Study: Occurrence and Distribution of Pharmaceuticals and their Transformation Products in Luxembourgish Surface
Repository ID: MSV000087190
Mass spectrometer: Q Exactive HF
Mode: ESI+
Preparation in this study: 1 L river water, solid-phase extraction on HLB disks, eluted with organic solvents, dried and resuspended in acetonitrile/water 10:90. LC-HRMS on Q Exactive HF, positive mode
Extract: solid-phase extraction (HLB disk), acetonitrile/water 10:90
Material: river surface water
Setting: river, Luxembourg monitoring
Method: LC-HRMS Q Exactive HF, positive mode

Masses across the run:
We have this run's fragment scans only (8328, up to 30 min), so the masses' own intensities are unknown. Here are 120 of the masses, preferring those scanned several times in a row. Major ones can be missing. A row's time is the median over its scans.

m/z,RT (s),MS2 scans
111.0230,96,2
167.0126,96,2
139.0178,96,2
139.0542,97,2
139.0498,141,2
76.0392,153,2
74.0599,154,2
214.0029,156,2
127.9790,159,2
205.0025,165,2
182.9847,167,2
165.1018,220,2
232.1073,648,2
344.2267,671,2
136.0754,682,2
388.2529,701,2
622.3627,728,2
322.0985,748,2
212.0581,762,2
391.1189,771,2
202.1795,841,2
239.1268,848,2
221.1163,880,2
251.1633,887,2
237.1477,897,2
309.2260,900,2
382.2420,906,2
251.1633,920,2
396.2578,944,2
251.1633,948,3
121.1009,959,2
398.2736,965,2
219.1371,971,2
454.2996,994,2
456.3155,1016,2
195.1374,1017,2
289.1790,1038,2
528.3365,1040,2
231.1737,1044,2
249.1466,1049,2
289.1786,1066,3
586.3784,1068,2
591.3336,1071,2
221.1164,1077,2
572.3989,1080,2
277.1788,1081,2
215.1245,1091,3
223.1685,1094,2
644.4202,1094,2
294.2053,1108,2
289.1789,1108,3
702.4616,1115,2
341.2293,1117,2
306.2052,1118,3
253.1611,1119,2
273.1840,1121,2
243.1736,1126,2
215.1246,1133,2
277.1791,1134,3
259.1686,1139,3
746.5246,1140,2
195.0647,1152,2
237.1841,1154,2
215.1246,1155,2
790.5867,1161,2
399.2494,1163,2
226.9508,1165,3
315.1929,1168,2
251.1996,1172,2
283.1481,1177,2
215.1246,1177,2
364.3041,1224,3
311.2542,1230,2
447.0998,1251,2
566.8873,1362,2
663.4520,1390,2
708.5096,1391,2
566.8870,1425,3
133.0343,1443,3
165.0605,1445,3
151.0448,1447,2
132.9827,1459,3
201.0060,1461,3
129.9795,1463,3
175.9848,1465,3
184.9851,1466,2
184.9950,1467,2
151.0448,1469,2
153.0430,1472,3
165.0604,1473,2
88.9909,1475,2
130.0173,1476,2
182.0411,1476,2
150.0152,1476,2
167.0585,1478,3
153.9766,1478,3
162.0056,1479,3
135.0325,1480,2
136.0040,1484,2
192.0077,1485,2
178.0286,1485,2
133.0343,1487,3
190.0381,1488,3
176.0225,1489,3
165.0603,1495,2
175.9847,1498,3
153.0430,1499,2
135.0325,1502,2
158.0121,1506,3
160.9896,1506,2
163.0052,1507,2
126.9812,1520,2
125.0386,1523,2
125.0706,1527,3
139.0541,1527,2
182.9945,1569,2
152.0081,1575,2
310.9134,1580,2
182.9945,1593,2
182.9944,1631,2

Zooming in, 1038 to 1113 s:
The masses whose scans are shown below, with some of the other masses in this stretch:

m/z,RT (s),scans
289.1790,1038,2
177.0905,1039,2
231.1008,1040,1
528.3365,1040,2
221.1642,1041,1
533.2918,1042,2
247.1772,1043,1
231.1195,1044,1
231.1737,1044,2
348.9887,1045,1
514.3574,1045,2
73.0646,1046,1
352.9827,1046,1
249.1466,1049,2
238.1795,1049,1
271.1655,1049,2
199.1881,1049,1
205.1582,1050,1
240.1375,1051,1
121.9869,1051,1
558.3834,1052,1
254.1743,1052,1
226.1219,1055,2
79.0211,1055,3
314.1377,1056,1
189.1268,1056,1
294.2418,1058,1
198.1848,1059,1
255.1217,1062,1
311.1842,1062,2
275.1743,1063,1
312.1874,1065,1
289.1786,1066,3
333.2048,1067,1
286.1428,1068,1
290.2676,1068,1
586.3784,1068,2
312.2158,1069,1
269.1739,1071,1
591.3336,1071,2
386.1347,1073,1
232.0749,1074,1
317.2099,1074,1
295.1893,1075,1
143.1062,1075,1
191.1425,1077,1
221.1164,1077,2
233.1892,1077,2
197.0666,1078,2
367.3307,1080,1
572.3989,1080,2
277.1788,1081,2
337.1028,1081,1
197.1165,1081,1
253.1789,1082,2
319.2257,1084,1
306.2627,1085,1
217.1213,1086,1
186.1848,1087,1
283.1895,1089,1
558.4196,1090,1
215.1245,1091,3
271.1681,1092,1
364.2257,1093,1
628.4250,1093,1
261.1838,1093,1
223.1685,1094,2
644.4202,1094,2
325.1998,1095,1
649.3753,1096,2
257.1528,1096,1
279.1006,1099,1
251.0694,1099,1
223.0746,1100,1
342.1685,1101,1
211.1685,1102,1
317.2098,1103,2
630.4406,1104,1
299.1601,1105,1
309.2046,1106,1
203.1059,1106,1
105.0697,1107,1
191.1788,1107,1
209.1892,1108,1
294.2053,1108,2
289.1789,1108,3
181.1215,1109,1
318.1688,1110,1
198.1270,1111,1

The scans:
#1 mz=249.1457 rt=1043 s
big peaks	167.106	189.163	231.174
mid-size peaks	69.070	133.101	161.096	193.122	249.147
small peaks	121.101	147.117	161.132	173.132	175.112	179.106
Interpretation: Ion formula probably C13H22NaO3+.

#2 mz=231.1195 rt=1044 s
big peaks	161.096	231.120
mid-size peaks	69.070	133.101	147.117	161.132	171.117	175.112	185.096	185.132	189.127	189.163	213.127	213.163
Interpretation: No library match. No formula scored well. Low-mass fragments fit 171.117 C13H15+, 147.117 C11H15+, 133.101 C10H13+, 69.070 C5H9+.

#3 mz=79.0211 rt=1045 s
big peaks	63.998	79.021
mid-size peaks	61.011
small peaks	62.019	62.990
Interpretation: Dimethyl sulfoxide, C[S+](C)[O-]; C2H6OS, [M+H]+. No standard was run.
Peaks: 79.021: C2H7OS+ (precursor); 61.011: C2H5S+
Possible structures for C2H6OS [M+H]+ (probability): Dimethyl sulfoxide, C[S+](C)[O-] 0.90; none of these 0.10

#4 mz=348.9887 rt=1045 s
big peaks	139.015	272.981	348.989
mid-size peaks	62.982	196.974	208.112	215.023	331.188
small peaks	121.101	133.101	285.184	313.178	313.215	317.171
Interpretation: [M+Na]+ of C9H18Cl3O4P; probably Tris(1-chloro-2-propyl)phosphate, CC(CCl)OP(=O)(OC(C)CCl)OC(C)CCl or a near isomer. Class: Organic phosphoric acids and derivatives.
Peaks: 348.989: C9H18Cl3NaO4P+ (precursor); 121.101: C9H13+
Possible structures for C9H18Cl3O4P [M+Na]+ (probability): Tris(1-chloro-2-propyl)phosphate, CC(CCl)OP(=O)(OC(C)CCl)OC(C)CCl 0.36; Tris(3-chloropropyl) phosphate, O=P(OCCCCl)(OCCCCl)OCCCCl 0.07; Tris(2-chloropropyl) phosphate, CC(Cl)COP(=O)(OCC(C)Cl)OCC(C)Cl 0.05; none of these 0.52

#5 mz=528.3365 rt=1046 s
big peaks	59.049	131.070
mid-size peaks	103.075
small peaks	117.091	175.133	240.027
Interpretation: C24H50NO11+; most likely C24H46O11 as [M+NH4]+. No structure assigned.
Peaks: 131.070: C6H11O3+; 117.091: C6H13O2+; 103.075: C5H11O2+; 59.049: C3H7O+

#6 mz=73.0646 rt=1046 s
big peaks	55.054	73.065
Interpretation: C4H9O+; most likely C4H8O as [M+H]+. No structure assigned.
Peaks: 73.065: C4H9O+ (precursor); 55.054: C4H7+
Possible structures for C4H8O [M+H]+ (probability): Butanone, CCC(C)=O 0.47; 2-methylpropanal, CC(C)C=O 0.11; none of these 0.42

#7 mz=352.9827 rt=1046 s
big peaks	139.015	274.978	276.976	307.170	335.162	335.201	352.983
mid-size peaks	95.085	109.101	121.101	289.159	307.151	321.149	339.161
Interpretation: Reads as inorganic or metal-containing ion. A better scan would help confirm this.

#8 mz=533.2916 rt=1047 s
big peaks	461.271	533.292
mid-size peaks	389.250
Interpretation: Comes out with scan 5, and the two masses fit one molecule, C24H46O11, as [M+NH4]+ there and [M+Na]+ here. That would make the ion C24H46NaO11+.
Peaks: 533.292: C24H46NaO11+ (precursor); 461.271: C21H42NaO9+; 389.250: C18H38NaO7+

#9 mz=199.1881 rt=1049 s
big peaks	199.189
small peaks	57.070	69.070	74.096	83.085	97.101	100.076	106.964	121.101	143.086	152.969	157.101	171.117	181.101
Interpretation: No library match. No formula scored well. Low-mass fragments fit 74.096 C4H12N+.

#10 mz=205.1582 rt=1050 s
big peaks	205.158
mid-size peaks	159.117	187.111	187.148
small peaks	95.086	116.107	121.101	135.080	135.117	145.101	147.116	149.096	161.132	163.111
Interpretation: Ion formula C14H21O+; adduct and structure open.
Peaks: 205.158: C14H21O+ (precursor); 187.148: C14H19+; 163.111: C11H15O+; 161.132: C12H17+; 159.117: C12H15+; 149.096: C10H13O+; 147.116: C11H15+; 145.101: C11H13+; 135.117: C10H15+; 135.080: C9H11O+; 121.101: C9H13+; 95.086: C7H11+

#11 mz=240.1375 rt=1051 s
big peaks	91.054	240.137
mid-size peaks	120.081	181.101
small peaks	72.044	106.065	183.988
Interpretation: Tentatively N,N-dibenzylacetamide, CC(=O)N(Cc1ccccc1)Cc1ccccc1 (C16H17NO, [M+H]+).
Peaks: 240.137: C16H18NO+ (precursor); 181.101: C14H13+; 120.081: C8H10N+; 106.065: C7H8N+; 91.054: C7H7+; 72.044: C3H6NO+
Possible structures for C16H17NO [M+H]+ (probability): N,N-dibenzylacetamide, CC(=O)N(Cc1ccccc1)Cc1ccccc1 0.59; none of these 0.41

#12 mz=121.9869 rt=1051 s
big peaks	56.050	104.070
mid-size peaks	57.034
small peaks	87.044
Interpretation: Reads as inorganic or metal-containing ion. A better scan would help confirm this.

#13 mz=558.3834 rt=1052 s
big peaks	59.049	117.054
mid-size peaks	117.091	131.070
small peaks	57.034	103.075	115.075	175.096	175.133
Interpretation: C26H56NO11+; most likely C26H52O11 as [M+NH4]+. No structure assigned.
Peaks: 175.133: C9H19O3+; 175.096: C8H15O4+; 131.070: C6H11O3+; 117.091: C6H13O2+; 117.054: C5H9O3+; 103.075: C5H11O2+; 59.049: C3H7O+
Possible structures for C26H52O11 [M+NH4]+ (probability): CC(O)COC(C)COC(C)COC(C)COC(C)COC(C)COC(C)COC(C)COCC(=O)O (in silico) 0.11; CC(CO)OCC(C)OCC(C)OCC(C)OCC(C)OCC(C)OCC(C)OCC(C)OCC(=O)O (in silico) 0.03; none of these 0.86

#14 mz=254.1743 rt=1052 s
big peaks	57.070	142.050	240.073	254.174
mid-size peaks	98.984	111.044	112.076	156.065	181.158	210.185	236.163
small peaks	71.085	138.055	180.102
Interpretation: C14H24NO3+; most likely C14H23NO3 as [M+H]+. No structure assigned.
Peaks: 254.174: C14H24NO3+ (precursor); 236.163: C14H22NO2+; 210.185: C13H24NO+; 181.158: C12H21O+; 180.102: C10H14NO2+; 156.065: C7H10NO3+; 142.050: C6H8NO3+; 138.055: C7H8NO2+; 112.076: C6H10NO+; 111.044: C6H7O2+; 71.085: C5H11+; 57.070: C4H9+

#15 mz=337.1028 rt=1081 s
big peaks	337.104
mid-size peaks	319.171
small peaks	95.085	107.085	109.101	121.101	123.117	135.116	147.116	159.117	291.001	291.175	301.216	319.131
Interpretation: Ion formula probably C18H18NaO5+.

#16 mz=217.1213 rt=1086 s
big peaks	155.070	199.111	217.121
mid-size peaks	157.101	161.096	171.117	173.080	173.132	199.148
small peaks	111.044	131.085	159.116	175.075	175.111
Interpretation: Ion formula C14H17O2+; adduct and structure open.
Peaks: 217.121: C14H17O2+ (precursor); 199.111: C14H15O+; 175.111: C12H15O+; 175.075: C11H11O2+; 173.132: C13H17+; 171.117: C13H15+; 161.096: C11H13O+; 159.116: C12H15+; 157.101: C12H13+; 131.085: C10H11+; 111.044: C6H7O2+

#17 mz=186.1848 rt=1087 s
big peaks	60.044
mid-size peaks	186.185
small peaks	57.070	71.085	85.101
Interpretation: C11H24NO+; most likely C11H23NO as [M+H]+. No structure assigned.
Peaks: 186.185: C11H24NO+ (precursor); 71.085: C5H11+; 60.044: C2H6NO+

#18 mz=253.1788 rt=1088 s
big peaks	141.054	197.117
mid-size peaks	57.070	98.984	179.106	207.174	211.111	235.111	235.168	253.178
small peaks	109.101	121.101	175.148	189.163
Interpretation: C15H25O3+; most likely C15H24O3 as [M+H]+. No structure assigned.
Peaks: 253.178: C15H25O3+ (precursor); 235.168: C15H23O2+; 207.174: C14H23O+; 197.117: C11H17O3+; 189.163: C14H21+; 179.106: C11H15O2+; 175.148: C13H19+; 141.054: C7H9O3+; 121.101: C9H13+; 109.101: C8H13+; 57.070: C4H9+

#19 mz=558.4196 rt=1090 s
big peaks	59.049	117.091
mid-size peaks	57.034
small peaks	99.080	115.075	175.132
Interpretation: PPG (9), CC(O)COC(C)COC(C)COC(C)COC(C)COC(C)COC(C)COC(C)COC(C)CO; C27H56O10, [M+NH4]+. No standard was run.
Peaks: 175.132: C9H19O3+; 117.091: C6H13O2+; 115.075: C6H11O2+; 99.080: C6H11O+; 59.049: C3H7O+; 57.034: C3H5O+
Possible structures for C27H56O10 [M+NH4]+ (probability): PPG (9), CC(O)COC(C)COC(C)COC(C)COC(C)COC(C)COC(C)COC(C)COC(C)CO 0.97; none of these 0.03

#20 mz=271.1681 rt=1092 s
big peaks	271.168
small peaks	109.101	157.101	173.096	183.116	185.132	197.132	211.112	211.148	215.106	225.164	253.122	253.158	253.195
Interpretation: Ion formula C18H23O2+; adduct and structure open.
Peaks: 271.168: C18H23O2+ (precursor); 253.158: C18H21O+; 225.164: C17H21+; 215.106: C14H15O2+; 211.148: C16H19+; 211.112: C15H15O+; 197.132: C15H17+; 185.132: C14H17+; 183.116: C14H15+; 173.096: C12H13O+; 157.101: C12H13+; 109.101: C8H13+

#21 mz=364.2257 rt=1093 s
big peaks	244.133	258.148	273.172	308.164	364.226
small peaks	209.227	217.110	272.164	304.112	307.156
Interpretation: C24H30NO2+; most likely C24H29NO2 as [M+H]+. No structure assigned.
Peaks: 364.226: C24H30NO2+ (precursor); 308.164: C20H22NO2+; 273.172: C17H23NO2+•; 272.164: C17H22NO2+; 258.148: C16H20NO2+; 244.133: C15H18NO2+

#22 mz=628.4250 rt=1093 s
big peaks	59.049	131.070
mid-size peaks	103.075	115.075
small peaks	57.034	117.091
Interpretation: C30H62NO12+; most likely C30H58O12 as [M+NH4]+. No structure assigned.
Peaks: 131.070: C6H11O3+; 117.091: C6H13O2+; 115.075: C6H11O2+; 103.075: C5H11O2+; 59.049: C3H7O+

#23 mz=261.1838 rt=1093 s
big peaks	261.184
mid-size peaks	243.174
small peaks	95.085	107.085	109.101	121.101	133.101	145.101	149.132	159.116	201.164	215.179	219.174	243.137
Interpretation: Ion formula C17H25O2+; adduct and structure open.
Peaks: 261.184: C17H25O2+ (precursor); 243.174: C17H23O+; 219.174: C15H23O+; 215.179: C16H23+; 201.164: C15H21+; 159.116: C12H15+; 149.132: C11H17+; 145.101: C11H13+; 133.101: C10H13+; 121.101: C9H13+; 109.101: C8H13+; 107.085: C8H11+; 95.085: C7H11+

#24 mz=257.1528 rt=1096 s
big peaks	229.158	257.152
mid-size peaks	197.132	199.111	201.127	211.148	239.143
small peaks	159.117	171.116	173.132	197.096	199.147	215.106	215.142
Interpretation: Ion formula C17H21O2+; adduct and structure open.
Peaks: 257.152: C17H21O2+ (precursor); 239.143: C17H19O+; 229.158: C16H21O+; 215.142: C15H19O+; 215.106: C14H15O2+; 211.148: C16H19+; 201.127: C14H17O+; 199.147: C15H19+; 199.111: C14H15O+; 197.132: C15H17+; 197.096: C14H13O+; 173.132: C13H17+; 171.116: C13H15+; 159.117: C12H15+

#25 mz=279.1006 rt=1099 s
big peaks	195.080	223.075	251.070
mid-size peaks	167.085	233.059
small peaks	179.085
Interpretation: Ion formula C18H15O3+; adduct and structure open.
Peaks: 251.070: C16H11O3+; 233.059: C16H9O2+; 223.075: C15H11O2+; 195.080: C14H11O+; 179.085: C14H11+; 167.085: C13H11+

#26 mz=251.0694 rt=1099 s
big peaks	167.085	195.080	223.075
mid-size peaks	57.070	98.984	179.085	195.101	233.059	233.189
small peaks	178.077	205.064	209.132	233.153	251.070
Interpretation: C16H11O3+; most likely C16H10O3 as [M+H]+. No structure assigned.
Peaks: 251.070: C16H11O3+ (precursor); 233.059: C16H9O2+; 223.075: C15H11O2+; 205.064: C15H9O+; 195.080: C14H11O+; 179.085: C14H11+; 167.085: C13H11+

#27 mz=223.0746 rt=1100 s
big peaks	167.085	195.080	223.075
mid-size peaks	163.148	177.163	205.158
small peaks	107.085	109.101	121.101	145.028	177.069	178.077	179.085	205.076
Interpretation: Ion formula C15H11O2+; adduct and structure open.
Peaks: 223.075: C15H11O2+ (precursor); 195.080: C14H11O+; 179.085: C14H11+; 177.069: C14H9+; 167.085: C13H11+; 145.028: C9H5O2+

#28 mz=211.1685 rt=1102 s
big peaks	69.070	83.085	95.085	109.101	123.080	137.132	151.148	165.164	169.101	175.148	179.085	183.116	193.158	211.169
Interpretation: Ion formula C13H23O2+; adduct and structure open.
Peaks: 211.169: C13H23O2+ (precursor); 193.158: C13H21O+; 175.148: C13H19+; 165.164: C12H21+; 151.148: C11H19+; 137.132: C10H17+; 123.080: C8H11O+; 109.101: C8H13+; 95.085: C7H11+; 83.085: C6H11+; 69.070: C5H9+

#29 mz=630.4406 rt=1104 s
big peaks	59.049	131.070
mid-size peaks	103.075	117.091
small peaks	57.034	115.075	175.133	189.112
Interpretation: C30H64NO12+; most likely C30H60O12 as [M+NH4]+. No structure assigned.
Peaks: 175.133: C9H19O3+; 131.070: C6H11O3+; 117.091: C6H13O2+; 103.075: C5H11O2+; 59.049: C3H7O+; 57.034: C3H5O+
Possible structures for C30H60O12 [M+NH4]+ (probability): CC(O)COC(C)COC(C)COC(C)COC(C)COC(C)COC(C)COC(C)COC(C)COC(C)C(=O)O (in silico) 0.11; CC(O)COC(C)COC(C)COC(C)COC(C)COC(C)COC(C)COC(C)COC(C)COCCC(=O)O 0.04; none of these 0.85

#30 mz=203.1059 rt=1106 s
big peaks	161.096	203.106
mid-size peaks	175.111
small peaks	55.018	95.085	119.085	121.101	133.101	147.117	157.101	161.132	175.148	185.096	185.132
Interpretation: Ion formula C13H15O2+; adduct and structure open.
Peaks: 203.106: C13H15O2+ (precursor); 175.111: C12H15O+; 161.096: C11H13O+; 147.117: C11H15+; 133.101: C10H13+; 119.085: C9H11+; 95.085: C7H11+; 55.018: C3H3O+

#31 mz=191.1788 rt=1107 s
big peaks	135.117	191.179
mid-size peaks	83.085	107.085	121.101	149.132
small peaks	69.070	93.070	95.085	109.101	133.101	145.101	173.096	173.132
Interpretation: Ion formula C14H23+; adduct and structure open.
Peaks: 191.179: C14H23+ (precursor); 149.132: C11H17+; 135.117: C10H15+; 133.101: C10H13+; 121.101: C9H13+; 109.101: C8H13+; 107.085: C8H11+; 95.085: C7H11+; 93.070: C7H9+; 83.085: C6H11+; 69.070: C5H9+

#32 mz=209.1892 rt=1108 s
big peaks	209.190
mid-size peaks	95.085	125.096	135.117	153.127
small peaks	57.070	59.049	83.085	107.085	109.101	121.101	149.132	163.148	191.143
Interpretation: Ion formula C14H25O+; adduct and structure open.
Peaks: 209.190: C14H25O+ (precursor); 163.148: C12H19+; 153.127: C10H17O+; 149.132: C11H17+; 135.117: C10H15+; 125.096: C8H13O+; 121.101: C9H13+; 109.101: C8H13+; 107.085: C8H11+; 95.085: C7H11+; 83.085: C6H11+; 59.049: C3H7O+; 57.070: C4H9+

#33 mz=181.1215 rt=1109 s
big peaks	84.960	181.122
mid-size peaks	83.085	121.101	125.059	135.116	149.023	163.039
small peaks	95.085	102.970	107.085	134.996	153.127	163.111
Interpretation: C11H17O2+; most likely C11H16O2 as [M+H]+. No structure assigned.
Peaks: 181.122: C11H17O2+ (precursor); 163.111: C11H15O+; 153.127: C10H17O+; 135.116: C10H15+; 125.059: C7H9O2+; 121.101: C9H13+; 107.085: C8H11+; 95.085: C7H11+; 83.085: C6H11+
Possible structures for C11H16O2 [M+H]+ (probability): Dihydroactinidiolide, CC1(C)CCCC2(C)OC(=O)C=C12 0.23; none of these 0.77

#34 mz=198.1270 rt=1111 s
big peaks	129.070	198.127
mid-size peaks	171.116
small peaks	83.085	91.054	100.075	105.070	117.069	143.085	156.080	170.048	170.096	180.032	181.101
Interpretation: Ion formula C14H16N+; adduct and structure open.
Peaks: 198.127: C14H16N+ (precursor); 181.101: C14H13+; 171.116: C13H15+; 170.096: C12H12N+; 156.080: C11H10N+; 143.085: C11H11+; 129.070: C10H9+; 117.069: C9H9+; 91.054: C7H7+

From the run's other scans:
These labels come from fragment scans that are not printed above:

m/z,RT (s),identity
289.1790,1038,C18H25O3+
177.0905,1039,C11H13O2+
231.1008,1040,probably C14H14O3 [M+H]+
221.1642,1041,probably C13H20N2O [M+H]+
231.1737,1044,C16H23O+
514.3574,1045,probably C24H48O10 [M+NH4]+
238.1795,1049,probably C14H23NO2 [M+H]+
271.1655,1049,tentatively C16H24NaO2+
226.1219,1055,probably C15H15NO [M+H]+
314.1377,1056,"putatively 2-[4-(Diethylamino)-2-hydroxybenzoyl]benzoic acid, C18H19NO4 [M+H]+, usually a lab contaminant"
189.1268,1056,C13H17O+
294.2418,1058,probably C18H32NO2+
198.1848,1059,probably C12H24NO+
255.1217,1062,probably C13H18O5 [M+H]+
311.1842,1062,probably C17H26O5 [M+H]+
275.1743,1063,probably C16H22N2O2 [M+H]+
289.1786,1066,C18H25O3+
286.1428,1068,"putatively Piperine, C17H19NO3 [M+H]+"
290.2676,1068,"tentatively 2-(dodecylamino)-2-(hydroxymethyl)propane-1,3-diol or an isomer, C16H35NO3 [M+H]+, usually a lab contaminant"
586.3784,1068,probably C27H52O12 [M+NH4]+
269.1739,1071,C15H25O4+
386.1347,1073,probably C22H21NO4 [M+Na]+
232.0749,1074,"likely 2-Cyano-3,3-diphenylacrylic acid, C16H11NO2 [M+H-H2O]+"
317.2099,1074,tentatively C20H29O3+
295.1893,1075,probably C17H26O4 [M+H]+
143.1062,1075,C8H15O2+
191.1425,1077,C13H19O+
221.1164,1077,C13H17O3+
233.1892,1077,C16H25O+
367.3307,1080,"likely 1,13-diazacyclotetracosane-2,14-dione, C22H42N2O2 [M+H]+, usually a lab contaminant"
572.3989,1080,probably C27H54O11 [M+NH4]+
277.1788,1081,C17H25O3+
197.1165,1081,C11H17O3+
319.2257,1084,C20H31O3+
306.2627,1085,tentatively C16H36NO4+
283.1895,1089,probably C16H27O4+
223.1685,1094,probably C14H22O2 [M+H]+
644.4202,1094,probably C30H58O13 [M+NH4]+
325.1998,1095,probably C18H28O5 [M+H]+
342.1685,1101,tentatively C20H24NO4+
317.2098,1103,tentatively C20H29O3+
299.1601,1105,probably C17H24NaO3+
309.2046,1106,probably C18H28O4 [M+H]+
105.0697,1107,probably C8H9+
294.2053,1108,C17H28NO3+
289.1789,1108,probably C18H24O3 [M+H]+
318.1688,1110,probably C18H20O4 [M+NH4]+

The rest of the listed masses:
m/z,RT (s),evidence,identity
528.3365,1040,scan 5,probably C24H46O11 [M+NH4]+
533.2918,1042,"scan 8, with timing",probably [M+Na]+ of the molecule that gives 528.3365 (C24H46O11)
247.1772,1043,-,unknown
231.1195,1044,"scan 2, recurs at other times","unknown (perhaps background, or a peak's tail)"
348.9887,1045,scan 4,"likely Tris(1-chloro-2-propyl)phosphate or an isomer, C9H18Cl3O4P [M+Na]+, usually a lab contaminant"
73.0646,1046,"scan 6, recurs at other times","probably C4H8O [M+H]+ (perhaps background, or a peak's tail)"
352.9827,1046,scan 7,probably an inorganic or metal-containing ion
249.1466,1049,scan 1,tentatively C13H22NaO3+
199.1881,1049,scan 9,unknown
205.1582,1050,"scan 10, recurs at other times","C14H21O+ (perhaps background, or a peak's tail)"
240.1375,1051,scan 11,"tentatively N,N-dibenzylacetamide, C16H17NO [M+H]+"
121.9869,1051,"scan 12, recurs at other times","probably an inorganic or metal-containing ion (perhaps background, or a peak's tail)"
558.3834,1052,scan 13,probably C26H52O11 [M+NH4]+
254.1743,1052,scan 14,probably C14H23NO3 [M+H]+
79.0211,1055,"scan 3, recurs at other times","Dimethyl sulfoxide, C2H6OS [M+H]+, usually a lab contaminant (perhaps background, or a peak's tail)"
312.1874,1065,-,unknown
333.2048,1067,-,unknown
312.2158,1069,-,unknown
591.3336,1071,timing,probably [M+Na]+ of the molecule that gives 586.3784 (C27H52O12)
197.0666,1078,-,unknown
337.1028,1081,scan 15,tentatively C18H18NaO5+
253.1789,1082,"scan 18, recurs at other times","probably C15H24O3 [M+H]+ (perhaps background, or a peak's tail)"
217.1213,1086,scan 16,C14H17O2+
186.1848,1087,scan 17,probably C11H23NO [M+H]+
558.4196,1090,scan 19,"PPG (9), C27H56O10 [M+NH4]+, usually a lab contaminant"
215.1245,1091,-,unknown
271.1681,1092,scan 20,C18H23O2+
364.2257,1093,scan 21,probably C24H29NO2 [M+H]+
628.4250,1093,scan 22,probably C30H58O12 [M+NH4]+
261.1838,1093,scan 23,C17H25O2+
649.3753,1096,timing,probably [M+Na]+ of the molecule that gives 644.4202 (C30H58O13)
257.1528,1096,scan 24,C17H21O2+
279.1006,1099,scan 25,C18H15O3+
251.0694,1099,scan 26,probably C16H10O3 [M+H]+
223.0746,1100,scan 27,C15H11O2+
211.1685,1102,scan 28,C13H23O2+
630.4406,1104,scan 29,probably C30H60O12 [M+NH4]+
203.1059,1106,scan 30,C13H15O2+
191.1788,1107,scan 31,C14H23+
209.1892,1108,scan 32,C14H25O+
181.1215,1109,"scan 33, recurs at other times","probably C11H16O2 [M+H]+ (perhaps background, or a peak's tail)"
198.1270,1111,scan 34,C14H16N+

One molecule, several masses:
- At 1040 s, 2 masses probably come from one molecule, C24H46O11: 528.3365 [M+NH4]+ and 533.2918 [M+Na]+.
- At 1068 s, 2 masses probably come from one molecule, C27H52O12: 586.3784 [M+NH4]+ and 591.3336 [M+Na]+.
- At 1094 s, 2 masses probably come from one molecule, C30H58O13: 644.4202 [M+NH4]+ and 649.3753 [M+Na]+.